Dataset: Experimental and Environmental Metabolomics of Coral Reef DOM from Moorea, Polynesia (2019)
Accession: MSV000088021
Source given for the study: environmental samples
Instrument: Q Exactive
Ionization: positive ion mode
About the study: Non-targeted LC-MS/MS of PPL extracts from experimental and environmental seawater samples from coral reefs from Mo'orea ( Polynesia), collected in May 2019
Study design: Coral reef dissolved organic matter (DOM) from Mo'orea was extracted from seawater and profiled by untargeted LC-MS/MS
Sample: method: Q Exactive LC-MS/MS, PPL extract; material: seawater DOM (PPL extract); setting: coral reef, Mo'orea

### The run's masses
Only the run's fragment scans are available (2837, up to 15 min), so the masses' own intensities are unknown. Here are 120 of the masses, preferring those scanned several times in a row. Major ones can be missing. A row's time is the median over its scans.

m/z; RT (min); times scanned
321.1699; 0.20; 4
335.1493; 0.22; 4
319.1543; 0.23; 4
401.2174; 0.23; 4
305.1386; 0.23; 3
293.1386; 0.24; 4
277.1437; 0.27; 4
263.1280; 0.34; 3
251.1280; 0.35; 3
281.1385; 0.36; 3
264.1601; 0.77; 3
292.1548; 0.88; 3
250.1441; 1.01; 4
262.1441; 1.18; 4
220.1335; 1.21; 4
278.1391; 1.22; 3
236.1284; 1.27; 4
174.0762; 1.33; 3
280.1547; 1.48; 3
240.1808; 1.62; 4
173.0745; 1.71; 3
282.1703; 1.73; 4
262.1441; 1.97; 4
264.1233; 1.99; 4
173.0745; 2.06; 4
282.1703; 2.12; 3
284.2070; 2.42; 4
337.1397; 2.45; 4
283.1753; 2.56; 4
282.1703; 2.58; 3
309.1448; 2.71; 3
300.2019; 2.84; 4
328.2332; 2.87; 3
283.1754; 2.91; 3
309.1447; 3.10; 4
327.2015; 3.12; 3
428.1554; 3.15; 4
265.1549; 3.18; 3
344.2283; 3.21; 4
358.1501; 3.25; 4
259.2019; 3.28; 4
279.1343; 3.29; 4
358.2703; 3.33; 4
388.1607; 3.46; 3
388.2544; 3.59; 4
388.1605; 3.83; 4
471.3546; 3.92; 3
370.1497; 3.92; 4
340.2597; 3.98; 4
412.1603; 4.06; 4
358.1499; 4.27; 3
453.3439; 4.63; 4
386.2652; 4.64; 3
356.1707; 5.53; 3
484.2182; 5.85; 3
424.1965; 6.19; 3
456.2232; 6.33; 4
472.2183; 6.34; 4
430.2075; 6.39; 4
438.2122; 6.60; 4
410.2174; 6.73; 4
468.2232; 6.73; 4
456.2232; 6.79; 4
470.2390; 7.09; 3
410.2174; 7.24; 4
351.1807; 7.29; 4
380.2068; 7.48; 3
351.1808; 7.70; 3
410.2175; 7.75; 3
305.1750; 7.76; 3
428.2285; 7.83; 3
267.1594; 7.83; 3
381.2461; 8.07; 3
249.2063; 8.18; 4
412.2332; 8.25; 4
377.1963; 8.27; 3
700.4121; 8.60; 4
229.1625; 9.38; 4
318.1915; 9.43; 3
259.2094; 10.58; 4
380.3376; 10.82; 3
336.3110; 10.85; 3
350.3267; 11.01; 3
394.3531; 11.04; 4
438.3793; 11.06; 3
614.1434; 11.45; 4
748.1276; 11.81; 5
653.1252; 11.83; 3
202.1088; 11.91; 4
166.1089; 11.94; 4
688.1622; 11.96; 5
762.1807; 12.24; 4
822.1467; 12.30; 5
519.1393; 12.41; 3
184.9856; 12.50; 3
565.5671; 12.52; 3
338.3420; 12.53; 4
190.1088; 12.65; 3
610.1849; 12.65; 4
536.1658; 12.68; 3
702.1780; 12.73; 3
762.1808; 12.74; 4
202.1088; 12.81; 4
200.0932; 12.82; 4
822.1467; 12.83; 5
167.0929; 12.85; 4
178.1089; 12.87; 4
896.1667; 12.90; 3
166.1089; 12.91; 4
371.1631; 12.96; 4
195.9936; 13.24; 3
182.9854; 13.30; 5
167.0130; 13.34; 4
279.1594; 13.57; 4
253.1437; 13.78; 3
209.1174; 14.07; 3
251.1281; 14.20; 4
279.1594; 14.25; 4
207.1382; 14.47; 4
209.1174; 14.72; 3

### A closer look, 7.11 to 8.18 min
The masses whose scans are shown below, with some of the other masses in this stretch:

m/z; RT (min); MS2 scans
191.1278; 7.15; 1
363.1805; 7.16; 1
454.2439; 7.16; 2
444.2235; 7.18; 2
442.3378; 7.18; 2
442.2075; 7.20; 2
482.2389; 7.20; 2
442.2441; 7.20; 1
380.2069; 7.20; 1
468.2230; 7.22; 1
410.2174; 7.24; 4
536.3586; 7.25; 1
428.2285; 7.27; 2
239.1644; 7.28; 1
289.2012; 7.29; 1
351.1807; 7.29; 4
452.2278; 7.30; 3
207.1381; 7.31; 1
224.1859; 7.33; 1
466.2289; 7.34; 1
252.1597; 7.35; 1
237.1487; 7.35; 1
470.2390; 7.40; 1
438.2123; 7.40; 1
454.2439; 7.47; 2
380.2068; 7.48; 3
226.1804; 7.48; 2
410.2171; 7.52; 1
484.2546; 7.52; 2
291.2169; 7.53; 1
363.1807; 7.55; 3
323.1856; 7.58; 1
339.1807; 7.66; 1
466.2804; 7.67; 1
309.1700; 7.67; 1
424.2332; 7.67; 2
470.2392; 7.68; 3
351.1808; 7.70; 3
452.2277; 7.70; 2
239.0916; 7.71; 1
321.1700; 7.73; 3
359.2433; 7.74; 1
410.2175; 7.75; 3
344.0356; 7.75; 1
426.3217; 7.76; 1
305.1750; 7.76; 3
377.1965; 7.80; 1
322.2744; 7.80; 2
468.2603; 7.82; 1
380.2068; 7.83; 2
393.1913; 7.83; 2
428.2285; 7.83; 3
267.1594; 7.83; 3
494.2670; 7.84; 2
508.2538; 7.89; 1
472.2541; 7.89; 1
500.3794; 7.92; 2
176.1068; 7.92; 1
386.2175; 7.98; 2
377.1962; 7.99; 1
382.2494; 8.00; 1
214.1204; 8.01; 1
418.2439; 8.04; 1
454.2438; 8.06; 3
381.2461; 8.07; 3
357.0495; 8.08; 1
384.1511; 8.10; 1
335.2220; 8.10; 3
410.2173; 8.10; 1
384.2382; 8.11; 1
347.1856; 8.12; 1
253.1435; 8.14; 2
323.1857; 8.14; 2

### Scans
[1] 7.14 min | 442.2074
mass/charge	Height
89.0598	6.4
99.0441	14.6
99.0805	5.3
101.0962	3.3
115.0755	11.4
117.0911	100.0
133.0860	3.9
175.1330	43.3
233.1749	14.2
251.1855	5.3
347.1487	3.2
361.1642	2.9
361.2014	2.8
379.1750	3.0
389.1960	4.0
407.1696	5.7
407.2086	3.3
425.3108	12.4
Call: Tentative composition C21H32NO9+. Estimated probability 0.77.
Peak assignments: 89.0598: C4H9O2+ | 99.0441: C5H7O2+ | 99.0805: C6H11O+ | 115.0755: C6H11O2+ | 117.0911: C6H13O2+ | 175.1330: C9H19O3+ | 233.1749: C12H25O4+ | 251.1855: C12H27O5+ loss of C9H5NO4 | 407.1696: C21H27O8+ loss of H2O + NH3

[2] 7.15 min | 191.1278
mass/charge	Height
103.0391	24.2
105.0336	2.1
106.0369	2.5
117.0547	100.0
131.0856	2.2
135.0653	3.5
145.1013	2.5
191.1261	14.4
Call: Ion C9H19O4+, likely [M+H]+ of C9H18O4; structure open. Estimated probability 0.73.
Peak assignments: 103.0391: C4H7O3+ loss of C5H12O | 117.0547: C5H9O3+ loss of C4H10O | 191.1261: C9H19O4+ precursor

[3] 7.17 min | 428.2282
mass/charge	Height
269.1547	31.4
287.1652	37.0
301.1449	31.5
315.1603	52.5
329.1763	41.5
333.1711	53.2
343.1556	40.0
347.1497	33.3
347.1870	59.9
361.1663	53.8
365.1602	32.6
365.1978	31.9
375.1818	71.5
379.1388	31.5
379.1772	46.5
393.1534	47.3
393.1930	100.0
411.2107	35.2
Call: Ion C21H34NO8+, likely [M+NH4]+ of C21H30O8; structure open. Estimated probability 0.99.
Peak assignments: 269.1547: C18H21O2+ | 287.1652: C18H23O3+ | 301.1449: C18H21O4+ | 315.1603: C19H23O4+ | 329.1763: C20H25O4+ | 333.1711: C19H25O5+ | 343.1556: C20H23O5+ | 347.1497: C19H23O6+ | 347.1870: C20H27O5+ | 361.1663: C20H25O6+ | 365.1602: C19H25O7+ | 365.1978: C20H29O6+ loss of CH5NO2 | 375.1818: C21H27O6+ loss of 2 H2O + NH3

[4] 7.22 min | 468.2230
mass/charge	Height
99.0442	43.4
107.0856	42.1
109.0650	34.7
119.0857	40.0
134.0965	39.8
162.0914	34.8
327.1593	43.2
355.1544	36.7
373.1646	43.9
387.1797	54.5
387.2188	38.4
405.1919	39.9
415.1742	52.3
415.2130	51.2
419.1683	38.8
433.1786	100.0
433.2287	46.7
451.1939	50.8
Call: The ion is C23H34NO9+. Estimated probability 1.00.
Peak assignments: 99.0442: C5H7O2+ | 107.0856: C8H11+ | 109.0650: C7H9O+ | 119.0857: C9H11+ | 162.0914: C10H12NO+ | 327.1593: C20H23O4+ | 355.1544: C21H23O5+ | 373.1646: C21H25O6+ | 387.1797: C22H27O6+ | 405.1919: C22H29O7+ loss of CH5NO2 | 415.1742: C23H27O7+ loss of 2 H2O + NH3

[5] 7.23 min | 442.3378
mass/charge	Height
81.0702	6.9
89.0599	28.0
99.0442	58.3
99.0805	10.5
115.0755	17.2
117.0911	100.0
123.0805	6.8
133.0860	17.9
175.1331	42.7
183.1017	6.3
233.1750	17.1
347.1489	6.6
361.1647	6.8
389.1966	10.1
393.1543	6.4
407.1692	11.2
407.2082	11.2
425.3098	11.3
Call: [M+NH4]+ of C21H44O8; a weak lead is PPG (7), CC(O)COC(C)COC(C)COC(C)COC(C)COC(C)COC(C)CO or something close to it. Estimated probability 0.56.
Chance of each structure for C21H44O8 [M+NH4]+: PPG (7), CC(O)COC(C)COC(C)COC(C)COC(C)COC(C)COC(C)CO, p=0.08 | OCCCOCCCOCCCOCCCOCCCOCCCOCCCO, p=0.03 | not listed, p=0.89
Peak assignments: 81.0702: C6H9+ | 89.0599: C4H9O2+ | 99.0442: C5H7O2+ | 99.0805: C6H11O+ | 115.0755: C6H11O2+ | 117.0911: C6H13O2+ | 123.0805: C8H11O+ | 133.0860: C6H13O3+ | 175.1331: C9H19O3+ | 183.1017: C10H15O3+ | 233.1750: C12H25O4+ | 425.3098: C21H45O8+ loss of NH3

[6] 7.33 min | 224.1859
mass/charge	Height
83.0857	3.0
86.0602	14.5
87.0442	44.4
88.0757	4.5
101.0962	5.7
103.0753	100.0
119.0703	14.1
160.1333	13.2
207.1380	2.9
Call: Ion C10H26NO4+, likely [M+NH4]+ of C10H22O4; structure open. Estimated probability 0.70.
Chance of each structure for C10H22O4 [M+NH4]+: 1-[2-(2,2-dimethoxyethoxy)ethoxy]butane, CCCCOCCOCC(OC)OC, p=0.19 | not listed, p=0.81
Peak assignments: 87.0442: C4H7O2+ | 101.0962: C6H13O+ | 103.0753: C5H11O2+ | 119.0703: C5H11O3+ | 160.1333: C8H18NO2+

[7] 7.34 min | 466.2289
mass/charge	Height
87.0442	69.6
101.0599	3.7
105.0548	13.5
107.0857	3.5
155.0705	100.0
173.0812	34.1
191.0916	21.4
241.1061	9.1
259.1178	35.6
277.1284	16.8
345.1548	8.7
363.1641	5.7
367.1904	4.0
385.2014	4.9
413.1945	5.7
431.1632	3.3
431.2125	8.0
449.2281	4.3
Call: [M+NH4]+ of C20H32O11, probably CC(O)CC(=O)OC(C)CC(=O)OC(C)CC(=O)OC(C)CC(=O)OC(C)CC(=O)O. Estimated probability 0.72. Likely class: Carboxylic acids and derivatives.
Chance of each structure for C20H32O11 [M+NH4]+: CC(O)CC(=O)OC(C)CC(=O)OC(C)CC(=O)OC(C)CC(=O)OC(C)CC(=O)O, p=0.72 | not listed, p=0.28
Peak assignments: 87.0442: C4H7O2+ | 105.0548: C4H9O3+ | 155.0705: C8H11O3+ | 173.0812: C8H13O4+ | 191.0916: C8H15O5+ | 259.1178: C12H19O6+ | 277.1284: C12H21O7+ loss of C8H15NO4 | 345.1548: C16H25O8+ loss of C4H11NO3 | 363.1641: C16H27O9+ loss of C4H9NO2

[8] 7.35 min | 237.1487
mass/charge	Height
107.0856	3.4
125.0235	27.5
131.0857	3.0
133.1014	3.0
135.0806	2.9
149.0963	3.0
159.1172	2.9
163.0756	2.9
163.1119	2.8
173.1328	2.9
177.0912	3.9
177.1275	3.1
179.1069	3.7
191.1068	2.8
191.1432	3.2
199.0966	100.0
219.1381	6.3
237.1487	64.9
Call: Ion C14H21O3+, likely [M+H]+ of C14H20O3; structure open. Some main peaks are unassigned, so the spectrum may be mixed.

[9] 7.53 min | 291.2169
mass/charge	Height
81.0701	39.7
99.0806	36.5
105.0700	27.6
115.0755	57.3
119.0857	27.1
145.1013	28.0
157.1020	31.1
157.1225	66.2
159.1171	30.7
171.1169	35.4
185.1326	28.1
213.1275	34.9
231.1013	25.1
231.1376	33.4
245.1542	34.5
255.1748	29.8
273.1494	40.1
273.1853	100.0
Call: Tentative composition C15H31O5+. This scan alone may not settle the call. Estimated probability 0.74.
Peak assignments: 81.0701: C6H9+ | 99.0806: C6H11O+ loss of C9H20O4 | 105.0700: C8H9+ | 115.0755: C6H11O2+ loss of C9H20O3 | 119.0857: C9H11+ | 145.1013: C11H13+ | 157.1020: C12H13+ | 157.1225: C9H17O2+ loss of C6H14O3 | 159.1171: C12H15+

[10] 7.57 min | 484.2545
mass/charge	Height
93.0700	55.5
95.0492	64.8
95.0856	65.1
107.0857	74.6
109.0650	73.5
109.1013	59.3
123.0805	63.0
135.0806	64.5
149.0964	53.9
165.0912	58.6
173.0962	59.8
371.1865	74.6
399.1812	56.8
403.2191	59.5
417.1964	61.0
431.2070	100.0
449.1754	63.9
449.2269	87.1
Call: The ion is C24H38NO9+. Estimated probability 1.00.
Peak assignments: 93.0700: C7H9+ | 95.0492: C6H7O+ | 95.0856: C7H11+ | 107.0857: C8H11+ | 109.0650: C7H9O+ | 109.1013: C8H13+ | 123.0805: C8H11O+ | 135.0806: C9H11O+ | 149.0964: C10H13O+ | 165.0912: C10H13O2+ | 173.0962: C12H13O+ | 371.1865: C22H27O5+ | 399.1812: C23H27O6+ | 403.2191: C19H33NO8+• | 431.2070: C24H31O7+ loss of 2 H2O + NH3

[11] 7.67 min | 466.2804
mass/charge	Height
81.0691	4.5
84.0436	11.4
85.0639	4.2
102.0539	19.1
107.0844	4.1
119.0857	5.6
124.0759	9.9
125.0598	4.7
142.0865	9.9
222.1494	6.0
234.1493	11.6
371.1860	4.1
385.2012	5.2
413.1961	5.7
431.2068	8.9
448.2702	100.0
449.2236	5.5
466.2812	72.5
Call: Ion C25H40NO7+, likely [M+H]+ of C25H39NO7; structure open. Estimated probability 0.77.
Peak assignments: 81.0691: C6H9+ | 84.0436: C4H6NO+ | 85.0639: C5H9O+ | 119.0857: C9H11+ | 124.0759: C7H10NO+ | 125.0598: C7H9O2+ | 142.0865: C7H12NO2+ | 222.1494: C13H20NO2+ | 234.1493: C14H20NO2+ | 371.1860: C22H27O5+ | 385.2012: C23H29O5+ | 448.2702: C25H38NO6+ loss of H2O | 466.2812: C25H40NO7+ precursor

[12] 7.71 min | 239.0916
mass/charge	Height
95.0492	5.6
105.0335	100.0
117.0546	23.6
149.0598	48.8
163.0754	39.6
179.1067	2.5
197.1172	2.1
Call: Ion C12H15O5+, likely [M+H]+ of C12H14O5; structure open. Estimated probability 0.99. Likely class: Benzene and substituted derivatives.
Peak assignments: 95.0492: C6H7O+ loss of C6H8O4 | 105.0335: C7H5O+ loss of C5H10O4 | 117.0546: C5H9O3+ loss of C7H6O2 | 149.0598: C9H9O2+ loss of C3H6O3 | 163.0754: C10H11O2+ loss of C2H4O3

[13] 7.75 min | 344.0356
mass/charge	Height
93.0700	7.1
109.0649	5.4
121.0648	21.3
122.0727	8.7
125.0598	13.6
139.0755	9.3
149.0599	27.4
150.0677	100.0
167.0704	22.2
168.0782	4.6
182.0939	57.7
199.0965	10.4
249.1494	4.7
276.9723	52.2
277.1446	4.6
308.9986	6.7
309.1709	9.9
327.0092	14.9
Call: Tentative formulas, best first: C14H15ClNO5S+, score 0.33. Precursor loses NH3 to 327.0092. Low-mass fragments fit 125.0598 C7H9O2+, 121.0648 C8H9O+, 109.0649 C7H9O+, 93.0700 C7H9+.

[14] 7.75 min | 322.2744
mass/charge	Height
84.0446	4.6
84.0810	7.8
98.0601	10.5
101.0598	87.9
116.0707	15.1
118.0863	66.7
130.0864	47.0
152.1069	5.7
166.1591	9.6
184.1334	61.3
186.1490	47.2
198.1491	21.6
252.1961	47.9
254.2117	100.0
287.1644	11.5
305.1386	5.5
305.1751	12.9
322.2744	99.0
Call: Ion C20H36NO2+, likely [M+H]+ of C20H35NO2; structure open. Estimated probability 0.89.
Peak assignments: 84.0446: C4H6NO+ | 84.0810: C5H10N+ | 98.0601: C5H8NO+ | 101.0598: C5H9O2+ | 116.0707: C5H10NO2+ | 118.0863: C5H12NO2+ | 130.0864: C6H12NO2+ loss of C14H24 | 152.1069: C9H14NO+ loss of C11H22O | 166.1591: C11H20N+ loss of C9H16O2 | 184.1334: C10H18NO2+ loss of C10H18 | 186.1490: C10H20NO2+ loss of C10H16 | 198.1491: C11H20NO2+ loss of C9H16 | 252.1961: C15H26NO2+ loss of C5H10 | 254.2117: C15H28NO2+ loss of C5H8 | 322.2744: C20H36NO2+ precursor

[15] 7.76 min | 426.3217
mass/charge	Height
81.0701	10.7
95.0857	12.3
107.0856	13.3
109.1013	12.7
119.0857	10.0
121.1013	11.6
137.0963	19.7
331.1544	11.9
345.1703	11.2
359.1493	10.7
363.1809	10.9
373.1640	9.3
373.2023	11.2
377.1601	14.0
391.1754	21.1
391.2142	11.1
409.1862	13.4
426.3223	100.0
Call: Tentative composition C24H44NO5+. Estimated probability 0.73.
Peak assignments: 81.0701: C6H9+ | 95.0857: C7H11+ | 107.0856: C8H11+ | 109.1013: C8H13+ | 119.0857: C9H11+ | 121.1013: C9H13+ | 137.0963: C9H13O+ | 426.3223: C24H44NO5+ precursor

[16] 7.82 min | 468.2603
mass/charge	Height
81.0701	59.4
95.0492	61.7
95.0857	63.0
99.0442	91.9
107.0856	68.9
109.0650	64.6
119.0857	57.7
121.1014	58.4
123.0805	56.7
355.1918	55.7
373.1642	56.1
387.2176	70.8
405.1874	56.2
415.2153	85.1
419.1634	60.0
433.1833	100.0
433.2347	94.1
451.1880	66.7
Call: The ion is C24H38NO8+. Estimated probability 0.98.
Peak assignments: 81.0701: C6H9+ | 95.0492: C6H7O+ | 95.0857: C7H11+ | 99.0442: C5H7O2+ | 107.0856: C8H11+ | 109.0650: C7H9O+ | 119.0857: C9H11+ | 121.1014: C9H13+ | 123.0805: C8H11O+ | 355.1918: C22H27O4+ | 373.1642: C21H25O6+ | 387.2176: C23H31O5+

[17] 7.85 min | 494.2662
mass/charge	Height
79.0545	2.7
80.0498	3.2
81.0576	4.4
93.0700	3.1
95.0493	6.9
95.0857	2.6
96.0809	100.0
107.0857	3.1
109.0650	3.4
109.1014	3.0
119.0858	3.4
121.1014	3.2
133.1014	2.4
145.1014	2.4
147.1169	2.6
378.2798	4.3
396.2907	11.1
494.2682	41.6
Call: Tentative formulas, best first: C28H36N3O5+, score 0.18. Precursor loses H3PO4 to 396.2907. Low-mass fragments fit 96.0809 C6H10N+, 95.0493 C6H7O+.

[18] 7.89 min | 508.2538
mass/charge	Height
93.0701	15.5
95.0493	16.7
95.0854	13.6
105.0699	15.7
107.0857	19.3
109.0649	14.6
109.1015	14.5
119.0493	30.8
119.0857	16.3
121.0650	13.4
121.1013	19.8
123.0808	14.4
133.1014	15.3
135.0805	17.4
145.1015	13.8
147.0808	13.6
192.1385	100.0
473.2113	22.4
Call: Tentative formulas, best first: C26H38NO9+, score 0.49. Low-mass fragments fit 145.1015 C11H13+, 135.0805 C9H11O+, 133.1014 C10H13+, 123.0808 C8H11O+, 121.1013 C9H13+, 121.0650 C8H9O+, 119.0857 C9H11+, 109.1015 C8H13+, 109.0649 C7H9O+, 107.0857 C8H11+, 105.0699 C8H9+, 95.0854 C7H11+, 95.0493 C6H7O+, 93.0701 C7H9+.

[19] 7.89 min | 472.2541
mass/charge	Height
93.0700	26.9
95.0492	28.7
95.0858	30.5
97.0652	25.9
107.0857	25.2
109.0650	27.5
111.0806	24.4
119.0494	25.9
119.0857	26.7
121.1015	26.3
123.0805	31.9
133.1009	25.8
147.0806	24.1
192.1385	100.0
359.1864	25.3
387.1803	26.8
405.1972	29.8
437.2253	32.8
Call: Tentative composition C23H38NO9+. Estimated probability 0.59.
Peak assignments: 93.0700: C7H9+ | 95.0492: C6H7O+ | 95.0858: C7H11+ | 97.0652: C6H9O+ | 107.0857: C8H11+ | 109.0650: C7H9O+ | 111.0806: C7H11O+ | 119.0494: C8H7O+ | 119.0857: C9H11+ | 121.1015: C9H13+ | 123.0805: C8H11O+ | 133.1009: C10H13+ | 147.0806: C10H11O+ | 192.1385: C12H18NO+ | 359.1864: C21H27O5+ | 387.1803: C22H27O6+

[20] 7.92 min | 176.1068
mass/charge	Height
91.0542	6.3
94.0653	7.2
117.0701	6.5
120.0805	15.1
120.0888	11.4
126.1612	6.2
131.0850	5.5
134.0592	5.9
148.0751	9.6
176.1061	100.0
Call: Tentative composition C11H14NO+. This scan alone may not settle the call. Estimated probability 0.86.
Peak assignments: 91.0542: C7H7+ loss of C4H7NO | 94.0653: C6H8N+ loss of C5H6O | 117.0701: C9H9+ loss of C2H5NO | 120.0805: C8H10N+ loss of C3H4O | 131.0850: C10H11+ loss of CH3NO | 134.0592: C8H8NO+ loss of C3H6 | 148.0751: C9H10NO+ loss of C2H4 | 176.1061: C11H14NO+ precursor

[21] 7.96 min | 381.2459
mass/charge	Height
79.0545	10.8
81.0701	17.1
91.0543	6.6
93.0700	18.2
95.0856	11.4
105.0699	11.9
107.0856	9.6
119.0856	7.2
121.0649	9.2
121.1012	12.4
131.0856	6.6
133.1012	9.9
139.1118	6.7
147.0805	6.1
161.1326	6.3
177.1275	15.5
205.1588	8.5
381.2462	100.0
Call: Tentative formulas, best first: C22H37O3S+, score 0.53. Assuming C22H37O3S+: peaks explained: 205.1588 C14H21O+, 177.1275 C12H17O+, 161.1326 C12H17+, 147.0805 C10H11O+, 139.1118 C9H15O+, 133.1012 C10H13+, 131.0856 C10H11+, 121.1012 C9H13+, 121.0649 C8H9O+, 119.0856 C9H11+, 107.0856 C8H11+, 105.0699 C8H9+, 95.0856 C7H11+, 93.0700 C7H9+, 91.0543 C7H7+, 81.0701 C6H9+, 79.0545 C6H7+.

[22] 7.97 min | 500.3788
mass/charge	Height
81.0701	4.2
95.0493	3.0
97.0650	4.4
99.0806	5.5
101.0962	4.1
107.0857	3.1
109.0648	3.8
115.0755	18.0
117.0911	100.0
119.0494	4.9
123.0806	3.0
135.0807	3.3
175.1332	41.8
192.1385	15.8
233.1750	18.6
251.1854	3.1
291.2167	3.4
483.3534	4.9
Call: [M+NH4]+ of C24H50O9, probably PPG (8), CC(O)COC(C)COC(C)COC(C)COC(C)COC(C)COC(C)COC(C)CO. Estimated probability 0.74. Likely class: Organooxygen compounds.
Chance of each structure for C24H50O9 [M+NH4]+: PPG (8), CC(O)COC(C)COC(C)COC(C)COC(C)COC(C)COC(C)COC(C)CO, p=0.74 | OCCCOCCCOCCCOCCCOCCCOCCCOCCCOCCCO, p=0.05 | CC(O)COC(C)COC(C)COC(C)COCC(C)OCC(C)OCC(C)OCC(C)O, p=0.04 | not listed, p=0.17
Peak assignments: 81.0701: C6H9+ | 97.0650: C6H9O+ | 99.0806: C6H11O+ | 101.0962: C6H13O+ | 115.0755: C6H11O2+ | 117.0911: C6H13O2+ | 119.0494: C8H7O+ | 175.1332: C9H19O3+ | 192.1385: C12H18NO+ | 233.1750: C12H25O4+ | 483.3534: C24H51O9+ loss of NH3

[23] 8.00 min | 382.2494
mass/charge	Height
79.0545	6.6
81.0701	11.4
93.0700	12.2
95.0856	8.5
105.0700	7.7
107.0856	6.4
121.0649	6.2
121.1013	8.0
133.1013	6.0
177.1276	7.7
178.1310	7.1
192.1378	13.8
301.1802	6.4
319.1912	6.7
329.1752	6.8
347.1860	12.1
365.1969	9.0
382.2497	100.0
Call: Low-mass fragments fit 133.1013 C10H13+, 121.1013 C9H13+, 121.0649 C8H9O+, 107.0856 C8H11+, 105.0700 C8H9+, 95.0856 C7H11+, 93.0700 C7H9+, 81.0701 C6H9+, 79.0545 C6H7+.

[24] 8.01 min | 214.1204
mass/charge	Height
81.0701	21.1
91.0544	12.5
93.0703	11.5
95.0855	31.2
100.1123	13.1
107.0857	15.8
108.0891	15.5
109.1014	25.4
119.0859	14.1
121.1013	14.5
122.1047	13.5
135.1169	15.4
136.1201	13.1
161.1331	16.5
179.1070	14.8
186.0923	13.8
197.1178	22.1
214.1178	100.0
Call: Low-mass fragments fit 161.1331 C12H17+, 135.1169 C10H15+, 121.1013 C9H13+, 119.0859 C9H11+, 109.1014 C8H13+, 107.0857 C8H11+, 100.1123 C6H14N+, 95.0855 C7H11+, 93.0703 C7H9+, 91.0544 C7H7+, 81.0701 C6H9+. Often a marker: 91.0544 (benzyl or tropylium); isomers are possible.

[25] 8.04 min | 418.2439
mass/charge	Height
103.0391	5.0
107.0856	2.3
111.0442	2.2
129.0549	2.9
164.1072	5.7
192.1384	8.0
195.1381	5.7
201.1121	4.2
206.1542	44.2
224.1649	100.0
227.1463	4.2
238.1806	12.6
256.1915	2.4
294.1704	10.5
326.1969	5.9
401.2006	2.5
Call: Tentative composition C20H36NO8+. Estimated probability 0.74.
Peak assignments: 103.0391: C4H7O3+ | 164.1072: C10H14NO+ | 192.1384: C12H18NO+ | 195.1381: C12H19O2+ | 201.1121: C10H17O4+ | 206.1542: C13H20NO+ | 224.1649: C13H22NO2+ loss of C7H14O6 | 238.1806: C14H24NO2+ loss of C6H12O6 | 326.1969: C17H28NO5+ loss of C3H8O3

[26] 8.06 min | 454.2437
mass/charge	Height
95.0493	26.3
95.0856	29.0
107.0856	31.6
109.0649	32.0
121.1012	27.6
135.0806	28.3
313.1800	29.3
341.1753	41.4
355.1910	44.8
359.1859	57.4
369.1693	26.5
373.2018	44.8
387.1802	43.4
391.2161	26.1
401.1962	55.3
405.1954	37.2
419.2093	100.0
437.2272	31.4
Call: Ion C23H36NO8+, likely [M+NH4]+ of C23H32O8; structure open. Estimated probability 0.98.
Peak assignments: 95.0493: C6H7O+ | 95.0856: C7H11+ | 107.0856: C8H11+ | 109.0649: C7H9O+ | 121.1012: C9H13+ | 135.0806: C9H11O+ | 313.1800: C20H25O3+ | 341.1753: C21H25O4+ | 355.1910: C22H27O4+ | 359.1859: C21H27O5+ | 369.1693: C22H25O5+ | 373.2018: C22H29O5+ | 387.1802: C22H27O6+ | 401.1962: C23H29O6+ loss of 2 H2O + NH3

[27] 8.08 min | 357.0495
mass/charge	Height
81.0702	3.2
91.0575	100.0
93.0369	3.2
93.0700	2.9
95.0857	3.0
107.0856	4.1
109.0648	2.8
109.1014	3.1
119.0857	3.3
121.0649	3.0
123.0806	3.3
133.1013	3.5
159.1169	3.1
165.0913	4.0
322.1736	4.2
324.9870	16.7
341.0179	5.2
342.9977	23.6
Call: Tentative formulas, best first: C15H18ClN2O2S2+, score 0.81. Top candidate: [M+H]+ of C15H17ClN2O2S2. Assuming C15H18ClN2O2S2+: assigned product ions: 341.0179 C14H14ClN2O2S2+, 165.0913 C10H13O2+, 107.0856 C8H11+, 91.0575 C4H11S+.

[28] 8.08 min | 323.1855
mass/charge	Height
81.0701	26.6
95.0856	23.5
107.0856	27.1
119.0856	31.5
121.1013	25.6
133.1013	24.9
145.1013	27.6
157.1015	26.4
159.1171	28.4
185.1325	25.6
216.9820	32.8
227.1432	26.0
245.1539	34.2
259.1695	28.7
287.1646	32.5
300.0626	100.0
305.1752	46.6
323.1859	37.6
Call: Ion C18H27O5+, likely [M+H]+ of C18H26O5; structure open. Estimated probability 0.71.
Peak assignments: 81.0701: C6H9+ | 95.0856: C7H11+ | 107.0856: C8H11+ | 119.0856: C9H11+ | 121.1013: C9H13+ | 133.1013: C10H13+ loss of C8H14O5 | 145.1013: C11H13+ loss of C7H14O5 | 157.1015: C12H13+ loss of C6H14O5 | 159.1171: C12H15+ loss of C6H12O5 | 185.1325: C14H17+ loss of C4H10O5 | 227.1432: C16H19O+ | 245.1539: C16H21O2+ loss of C2H6O3 | 259.1695: C17H23O2+ loss of CH2O2 + H2O | 287.1646: C18H23O3+ loss of 2 H2O | 305.1752: C18H25O4+ loss of H2O | 323.1859: C18H27O5+ precursor

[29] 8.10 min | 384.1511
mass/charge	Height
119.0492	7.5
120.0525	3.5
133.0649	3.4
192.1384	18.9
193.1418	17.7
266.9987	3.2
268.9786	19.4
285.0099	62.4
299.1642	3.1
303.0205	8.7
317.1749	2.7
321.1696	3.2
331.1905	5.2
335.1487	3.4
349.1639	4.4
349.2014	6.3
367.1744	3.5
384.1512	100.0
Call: Likely siloxane background ion. This scan alone may not settle the call. Estimated probability 0.93.

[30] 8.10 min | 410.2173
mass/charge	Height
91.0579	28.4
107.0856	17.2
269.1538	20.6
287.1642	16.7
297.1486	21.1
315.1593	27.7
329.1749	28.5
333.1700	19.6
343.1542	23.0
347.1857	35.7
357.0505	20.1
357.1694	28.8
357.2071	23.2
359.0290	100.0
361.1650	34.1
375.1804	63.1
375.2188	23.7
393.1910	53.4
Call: Ion C21H32NO7+, likely [M+NH4]+ of C21H28O7; structure open. Estimated probability 0.96.
Peak assignments: 107.0856: C8H11+ | 269.1538: C18H21O2+ | 287.1642: C18H23O3+ loss of C3H9NO4 | 297.1486: C19H21O3+ | 315.1593: C19H23O4+ | 329.1749: C20H25O4+ | 333.1700: C19H25O5+ loss of C2H7NO2 | 343.1542: C20H23O5+ | 347.1857: C20H27O5+ loss of CH5NO2 | 357.1694: C21H25O5+ loss of 2 H2O + NH3 | 361.1650: C20H25O6+ | 375.1804: C21H27O6+ loss of H2O + NH3 | 393.1910: C21H29O7+ loss of NH3

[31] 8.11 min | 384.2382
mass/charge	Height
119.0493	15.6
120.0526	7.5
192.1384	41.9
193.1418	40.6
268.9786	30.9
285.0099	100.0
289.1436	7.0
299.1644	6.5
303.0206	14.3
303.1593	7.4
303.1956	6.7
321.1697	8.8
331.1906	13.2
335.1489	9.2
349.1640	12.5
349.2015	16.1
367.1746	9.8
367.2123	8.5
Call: The ion is C20H34NO6+.

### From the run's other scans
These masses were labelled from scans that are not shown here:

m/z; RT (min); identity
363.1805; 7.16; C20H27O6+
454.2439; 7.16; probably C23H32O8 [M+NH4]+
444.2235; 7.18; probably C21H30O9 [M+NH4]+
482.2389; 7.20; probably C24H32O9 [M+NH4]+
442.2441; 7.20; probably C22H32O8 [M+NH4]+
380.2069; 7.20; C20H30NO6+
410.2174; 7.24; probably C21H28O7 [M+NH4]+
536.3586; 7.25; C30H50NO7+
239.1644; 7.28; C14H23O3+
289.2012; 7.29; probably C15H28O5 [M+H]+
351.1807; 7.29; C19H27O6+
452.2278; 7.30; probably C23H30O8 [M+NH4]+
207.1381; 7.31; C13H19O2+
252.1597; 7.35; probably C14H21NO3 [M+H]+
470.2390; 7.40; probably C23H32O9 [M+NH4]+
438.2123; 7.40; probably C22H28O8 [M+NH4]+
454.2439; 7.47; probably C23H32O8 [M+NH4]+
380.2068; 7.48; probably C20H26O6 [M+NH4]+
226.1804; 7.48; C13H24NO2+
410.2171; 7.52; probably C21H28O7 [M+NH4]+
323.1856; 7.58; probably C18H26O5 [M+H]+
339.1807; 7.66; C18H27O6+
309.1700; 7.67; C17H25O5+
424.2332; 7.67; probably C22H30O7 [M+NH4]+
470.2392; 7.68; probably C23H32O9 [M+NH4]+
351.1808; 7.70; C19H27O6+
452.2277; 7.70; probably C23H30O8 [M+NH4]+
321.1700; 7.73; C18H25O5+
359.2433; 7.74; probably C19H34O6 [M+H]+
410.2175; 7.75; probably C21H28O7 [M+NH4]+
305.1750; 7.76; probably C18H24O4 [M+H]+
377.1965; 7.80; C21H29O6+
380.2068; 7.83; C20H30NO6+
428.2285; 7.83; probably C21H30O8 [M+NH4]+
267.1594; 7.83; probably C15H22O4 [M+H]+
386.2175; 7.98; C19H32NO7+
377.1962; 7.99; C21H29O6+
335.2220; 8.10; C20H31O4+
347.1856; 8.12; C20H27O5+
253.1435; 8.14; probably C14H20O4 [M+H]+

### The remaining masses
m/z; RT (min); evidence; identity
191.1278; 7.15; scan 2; probably C9H18O4 [M+H]+
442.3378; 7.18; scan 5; tentatively PPG (7) or an isomer, C21H44O8 [M+NH4]+, usually a lab contaminant
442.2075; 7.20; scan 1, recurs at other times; tentatively C21H32NO9+ (perhaps background, or a peak's tail)
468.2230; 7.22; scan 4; C23H34NO9+
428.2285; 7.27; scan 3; probably C21H30O8 [M+NH4]+
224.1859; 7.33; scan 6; probably C10H22O4 [M+NH4]+
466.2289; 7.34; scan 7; likely CC(O)CC(=O)OC(C)CC(=O)OC(C)CC(=O)OC(C)CC(=O)OC(C)CC(=O)O, C20H32O11 [M+NH4]+
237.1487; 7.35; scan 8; probably C14H20O3 [M+H]+ (the spectrum may be mixed)
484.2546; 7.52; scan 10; C24H38NO9+
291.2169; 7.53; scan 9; tentatively C15H31O5+
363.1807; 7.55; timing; probably [M+H]+ of the molecule that gives 380.2068 (C20H26O6)
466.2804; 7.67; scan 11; probably C25H39NO7 [M+H]+
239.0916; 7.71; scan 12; probably C12H14O5 [M+H]+
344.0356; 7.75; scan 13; unknown
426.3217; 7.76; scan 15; tentatively C24H44NO5+
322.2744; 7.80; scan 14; probably C20H35NO2 [M+H]+
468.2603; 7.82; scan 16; C24H38NO8+
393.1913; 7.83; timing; probably [M+H-H2O]+ of the molecule that gives 428.2285 (C21H30O8)
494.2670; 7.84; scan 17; unknown
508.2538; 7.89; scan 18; unknown
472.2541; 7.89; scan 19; tentatively C23H38NO9+
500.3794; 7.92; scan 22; likely PPG (8), C24H50O9 [M+NH4]+, usually a lab contaminant
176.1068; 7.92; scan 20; tentatively C11H14NO+
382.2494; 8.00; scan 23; unknown
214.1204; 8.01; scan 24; unknown
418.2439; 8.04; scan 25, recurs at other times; tentatively C20H36NO8+ (perhaps background, or a peak's tail)
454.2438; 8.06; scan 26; probably C23H32O8 [M+NH4]+
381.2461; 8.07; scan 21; unknown
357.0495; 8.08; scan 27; unknown
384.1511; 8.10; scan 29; probably a siloxane background ion
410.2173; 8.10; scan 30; probably C21H28O7 [M+NH4]+
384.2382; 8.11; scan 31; probably C20H34NO6+
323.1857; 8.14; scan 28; probably C18H26O5 [M+H]+

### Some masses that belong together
- At 7.48 min, 2 masses probably come from one molecule, C20H26O6: 380.2068 [M+NH4]+ and 363.1807 [M+H]+.
- At 7.83 min, 2 masses probably come from one molecule, C21H30O8: 428.2285 [M+NH4]+ and 393.1913 [M+H-H2O]+.